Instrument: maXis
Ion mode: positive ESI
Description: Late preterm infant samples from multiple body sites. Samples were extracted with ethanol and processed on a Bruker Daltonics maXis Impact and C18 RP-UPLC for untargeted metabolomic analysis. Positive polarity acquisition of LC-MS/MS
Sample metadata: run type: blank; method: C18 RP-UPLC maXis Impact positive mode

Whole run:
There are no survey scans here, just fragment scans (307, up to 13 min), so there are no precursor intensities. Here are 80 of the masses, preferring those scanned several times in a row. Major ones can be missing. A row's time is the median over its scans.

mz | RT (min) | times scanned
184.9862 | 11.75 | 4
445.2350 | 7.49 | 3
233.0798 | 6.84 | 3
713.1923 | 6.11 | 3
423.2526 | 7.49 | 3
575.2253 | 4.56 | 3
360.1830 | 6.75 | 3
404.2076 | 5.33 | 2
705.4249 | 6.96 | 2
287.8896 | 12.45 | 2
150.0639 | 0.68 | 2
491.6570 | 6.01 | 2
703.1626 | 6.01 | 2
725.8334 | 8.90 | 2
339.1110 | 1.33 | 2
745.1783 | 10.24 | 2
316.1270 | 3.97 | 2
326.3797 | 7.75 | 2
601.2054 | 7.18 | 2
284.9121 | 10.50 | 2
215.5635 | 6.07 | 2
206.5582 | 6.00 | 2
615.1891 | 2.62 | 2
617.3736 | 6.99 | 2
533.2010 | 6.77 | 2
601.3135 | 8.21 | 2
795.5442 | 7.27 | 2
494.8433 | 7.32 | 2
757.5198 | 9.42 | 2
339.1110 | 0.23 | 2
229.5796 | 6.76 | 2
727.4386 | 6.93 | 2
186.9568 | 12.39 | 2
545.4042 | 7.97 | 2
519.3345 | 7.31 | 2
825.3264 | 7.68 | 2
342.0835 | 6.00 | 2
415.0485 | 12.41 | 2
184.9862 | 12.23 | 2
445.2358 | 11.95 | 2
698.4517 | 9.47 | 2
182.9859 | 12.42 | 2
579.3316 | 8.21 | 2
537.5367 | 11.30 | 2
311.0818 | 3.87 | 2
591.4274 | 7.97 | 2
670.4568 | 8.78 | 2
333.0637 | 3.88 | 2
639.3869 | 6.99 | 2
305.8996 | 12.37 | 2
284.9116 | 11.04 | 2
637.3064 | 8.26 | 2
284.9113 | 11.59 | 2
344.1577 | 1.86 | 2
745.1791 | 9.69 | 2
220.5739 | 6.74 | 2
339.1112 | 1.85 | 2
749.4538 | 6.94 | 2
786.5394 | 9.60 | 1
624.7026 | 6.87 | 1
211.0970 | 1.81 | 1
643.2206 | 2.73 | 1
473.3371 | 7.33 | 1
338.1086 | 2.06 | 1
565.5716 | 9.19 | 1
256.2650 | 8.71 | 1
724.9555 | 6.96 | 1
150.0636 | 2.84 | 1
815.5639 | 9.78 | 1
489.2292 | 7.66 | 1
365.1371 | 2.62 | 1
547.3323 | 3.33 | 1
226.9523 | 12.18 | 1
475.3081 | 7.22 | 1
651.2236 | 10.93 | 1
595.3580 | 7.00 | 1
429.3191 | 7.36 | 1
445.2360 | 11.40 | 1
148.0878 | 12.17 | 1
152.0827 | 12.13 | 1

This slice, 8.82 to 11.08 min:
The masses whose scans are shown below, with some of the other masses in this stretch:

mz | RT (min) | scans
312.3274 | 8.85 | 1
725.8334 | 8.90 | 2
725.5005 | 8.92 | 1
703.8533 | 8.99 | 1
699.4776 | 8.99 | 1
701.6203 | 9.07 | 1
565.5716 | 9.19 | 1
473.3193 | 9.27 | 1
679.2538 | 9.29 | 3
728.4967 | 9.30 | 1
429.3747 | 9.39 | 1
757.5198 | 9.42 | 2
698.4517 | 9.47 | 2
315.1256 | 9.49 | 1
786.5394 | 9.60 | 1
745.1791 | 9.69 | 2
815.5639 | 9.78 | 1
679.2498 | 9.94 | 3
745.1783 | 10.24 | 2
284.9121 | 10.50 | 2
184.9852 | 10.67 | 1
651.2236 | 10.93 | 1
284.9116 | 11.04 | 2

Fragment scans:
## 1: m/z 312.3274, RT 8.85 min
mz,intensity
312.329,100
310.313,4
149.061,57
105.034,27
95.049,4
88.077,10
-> Composition C20H42NO+; not identified further. This scan alone may not settle the call.

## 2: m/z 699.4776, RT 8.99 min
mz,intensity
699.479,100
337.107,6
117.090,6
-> Best ion formula, uncertain: C38H69NO8P+. The selected precursor is its M+1 isotope peak.

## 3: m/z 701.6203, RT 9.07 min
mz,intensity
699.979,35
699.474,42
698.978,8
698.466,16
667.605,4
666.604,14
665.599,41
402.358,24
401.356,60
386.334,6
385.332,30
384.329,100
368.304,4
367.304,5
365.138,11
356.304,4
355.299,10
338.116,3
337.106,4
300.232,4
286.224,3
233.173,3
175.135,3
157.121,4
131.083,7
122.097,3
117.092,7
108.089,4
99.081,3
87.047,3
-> Best ion formula, uncertain: C44H81N2O4+. (p = 0.67).
Peak formulas, by exact mass:
  m/z 117.092 C6H13O2+
  m/z 131.083 C5H11N2O2+
  m/z 367.304 C26H39O+
  m/z 384.329 C26H42NO+
  m/z 401.356 C26H45N2O+
  m/z 665.599 C44H77N2O2+
Ranked candidates for C44H80N2O4 [M+H]+:
  CCCCCCC(O)CCCCCCCCCCC(=O)NCc1cccc(CNC(=O)CCCCCCCCCCC(O)CCCCCC)c1 (0.28)
  CCCCCCC(O)CCCCCCCCCCC(=O)NCc1ccc(CNC(=O)CCCCCCCCCCC(O)CCCCCC)cc1 (0.17)
  CCCCCCCC(O)CCCCCCCCCC(=O)NCc1cccc(CNC(=O)CCCCCCCCCC(O)CCCCCCC)c1 (0.03)
  none of these (0.52)

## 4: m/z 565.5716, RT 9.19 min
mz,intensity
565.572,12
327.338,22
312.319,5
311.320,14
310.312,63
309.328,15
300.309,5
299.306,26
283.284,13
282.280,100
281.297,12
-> Tentatively N-[2-(hexadecanoylamino)ethyl]octadecanamide, CCCCCCCCCCCCCCCCCC(=O)NCCNC(=O)CCCCCCCCCCCCCCC or a related isomer (C36H72N2O2, [M+H]+). This scan alone may not settle the call. (p = 0.64).
Peak formulas, by exact mass:
  m/z 281.297 C18H37N2+
  m/z 282.280 C18H36NO+
  m/z 299.306 C18H39N2O+
  m/z 309.328 C20H41N2+
  m/z 310.312 C20H40NO+
  m/z 327.338 C20H43N2O+
  m/z 565.572 precursor

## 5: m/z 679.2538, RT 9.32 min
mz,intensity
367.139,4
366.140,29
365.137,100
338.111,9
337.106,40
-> Candidate ion formulas, none certain: C40H39O10+, score 0.14.

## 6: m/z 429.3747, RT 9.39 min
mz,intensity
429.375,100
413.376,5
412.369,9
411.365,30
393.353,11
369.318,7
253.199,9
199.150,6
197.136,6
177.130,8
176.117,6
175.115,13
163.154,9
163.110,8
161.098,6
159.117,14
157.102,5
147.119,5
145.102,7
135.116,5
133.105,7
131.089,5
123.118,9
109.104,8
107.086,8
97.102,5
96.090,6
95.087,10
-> C29H49O2+; most likely C29H48O2 as [M+H]+. No structure assigned. (p = 0.77).
Peak formulas, by exact mass:
  m/z 95.087 C7H11+
  m/z 97.102 C7H13+
  m/z 107.086 C8H11+
  m/z 123.118 C9H15+
  m/z 135.116 C10H15+
  m/z 145.102 C11H13+
  m/z 147.119 C11H15+
  m/z 157.102 C12H13+
  m/z 159.117 C12H15+
  m/z 161.098 C11H13O+
  m/z 199.150 C15H19+
  m/z 369.318 C26H41O+
  m/z 393.353 C29H45+
  m/z 411.365 C29H47O+
  m/z 429.375 precursor
Ranked candidates for C29H48O2 [M+H]+:
  CCC(CCC(C)C1CCC2C3C(=O)C=C4CC(O)CCC4(C)C3CCC12C)C(C)C (0.12)
  CCC(CCC(C)C1CCC2C3C(C=O)=C4CC(O)CCC4(C)C3CCC12C)C(C)C (0.08)
  Stigmastane-3,6-dione, CCC(CCC(C)C1CCC2C3CC(=O)C4CC(=O)CCC4(C)C3CCC12C)C(C)C (0.04)
  none of these (0.76)

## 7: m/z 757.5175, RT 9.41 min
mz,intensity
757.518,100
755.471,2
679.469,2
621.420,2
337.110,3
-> Best ion formula, uncertain: C42H75N2NaO6P+. Another ion of the same compound would help confirm this.

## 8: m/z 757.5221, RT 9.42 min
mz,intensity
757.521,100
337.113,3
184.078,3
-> Best ion formula, uncertain: C42H75N2NaO6P+. Another ion of the same compound would help confirm this. (p = 0.87).
Peak formulas, by exact mass:
  m/z 184.078 C12H10NO+
  m/z 757.521 precursor

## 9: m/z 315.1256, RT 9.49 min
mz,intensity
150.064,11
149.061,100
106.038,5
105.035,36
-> Likely Diethylene glycol dibenzoate, O=C(OCCOCCOC(=O)c1ccccc1)c1ccccc1 or a close isomer (C18H18O5, [M+H]+). (p = 0.89).
Peak formulas, by exact mass:
  m/z 105.035 C7H5O+
  m/z 149.061 C9H9O2+
Ranked candidates for C18H18O5 [M+H]+:
  Diethylene glycol dibenzoate, O=C(OCCOCCOC(=O)c1ccccc1)c1ccccc1 (0.45)
  none of these (0.55)

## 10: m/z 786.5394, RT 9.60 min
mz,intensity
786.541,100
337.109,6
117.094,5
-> Best ion formula, uncertain: C44H78NNaO7P+. Another ion of the same compound would help confirm this.

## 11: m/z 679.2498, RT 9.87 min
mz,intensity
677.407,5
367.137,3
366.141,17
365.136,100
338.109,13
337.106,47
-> Candidate ion formulas, none certain: C29H43O18+, score 0.08.

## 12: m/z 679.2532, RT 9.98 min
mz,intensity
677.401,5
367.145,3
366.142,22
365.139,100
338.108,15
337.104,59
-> Candidate ion formulas, none certain: C40H39O10+, score 0.14.

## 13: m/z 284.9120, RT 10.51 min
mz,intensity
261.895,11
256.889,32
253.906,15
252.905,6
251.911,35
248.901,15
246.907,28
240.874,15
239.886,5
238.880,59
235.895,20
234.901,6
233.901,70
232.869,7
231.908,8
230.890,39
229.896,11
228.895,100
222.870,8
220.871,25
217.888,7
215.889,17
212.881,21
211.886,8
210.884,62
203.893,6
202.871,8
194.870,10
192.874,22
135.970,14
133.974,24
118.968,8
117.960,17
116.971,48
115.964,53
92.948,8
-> Likely inorganic or metal-containing ion. (p = 0.80)

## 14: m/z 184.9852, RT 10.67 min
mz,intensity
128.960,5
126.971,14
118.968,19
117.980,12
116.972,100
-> Likely inorganic or metal-containing ion. (p = 0.80)

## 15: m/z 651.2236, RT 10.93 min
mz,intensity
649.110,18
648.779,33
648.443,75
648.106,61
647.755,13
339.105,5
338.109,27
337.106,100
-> Composition C36H36NaO10+; not identified further. This scan alone may not settle the call. Much of the strong signal is not assigned to this ion.

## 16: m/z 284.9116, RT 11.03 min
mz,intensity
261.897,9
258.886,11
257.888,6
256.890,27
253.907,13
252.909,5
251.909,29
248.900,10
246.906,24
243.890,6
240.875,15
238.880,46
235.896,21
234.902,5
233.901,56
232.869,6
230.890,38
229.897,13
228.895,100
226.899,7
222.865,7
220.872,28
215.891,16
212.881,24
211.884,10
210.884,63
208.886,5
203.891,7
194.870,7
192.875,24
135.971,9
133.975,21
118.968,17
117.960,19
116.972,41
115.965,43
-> Likely inorganic or metal-containing ion. (p = 0.80)

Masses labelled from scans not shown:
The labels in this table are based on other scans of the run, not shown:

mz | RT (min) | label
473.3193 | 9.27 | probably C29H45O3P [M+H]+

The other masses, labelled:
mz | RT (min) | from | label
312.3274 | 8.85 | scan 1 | probably C20H42NO+
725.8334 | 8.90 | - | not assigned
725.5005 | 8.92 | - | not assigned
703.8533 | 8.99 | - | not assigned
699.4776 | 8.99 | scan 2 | perhaps an isotope peak of C38H69NO8P+
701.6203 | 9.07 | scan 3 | tentatively C44H81N2O4+
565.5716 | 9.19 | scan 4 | tentatively N-[2-(hexadecanoylamino)ethyl]octadecanamide or an isomer, C36H72N2O2 [M+H]+, usually a lab contaminant
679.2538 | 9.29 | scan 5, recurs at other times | not assigned (perhaps background, or a peak's tail)
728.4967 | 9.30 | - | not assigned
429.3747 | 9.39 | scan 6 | probably C29H48O2 [M+H]+
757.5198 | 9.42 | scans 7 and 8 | tentatively C42H75N2NaO6P+
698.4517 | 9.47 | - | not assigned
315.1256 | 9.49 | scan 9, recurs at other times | likely Diethylene glycol dibenzoate or an isomer, C18H18O5 [M+H]+, usually a lab contaminant (perhaps background, or a peak's tail)
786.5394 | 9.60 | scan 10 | tentatively C44H78NNaO7P+
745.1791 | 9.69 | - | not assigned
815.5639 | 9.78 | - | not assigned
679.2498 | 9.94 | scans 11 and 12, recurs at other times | not assigned (perhaps background, or a peak's tail)
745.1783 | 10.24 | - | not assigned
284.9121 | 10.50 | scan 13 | probably an inorganic or metal-containing ion
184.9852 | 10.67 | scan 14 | probably an inorganic or metal-containing ion
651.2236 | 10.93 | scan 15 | probably C36H36NaO10+ (the spectrum may be mixed)
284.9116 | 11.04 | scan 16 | probably an inorganic or metal-containing ion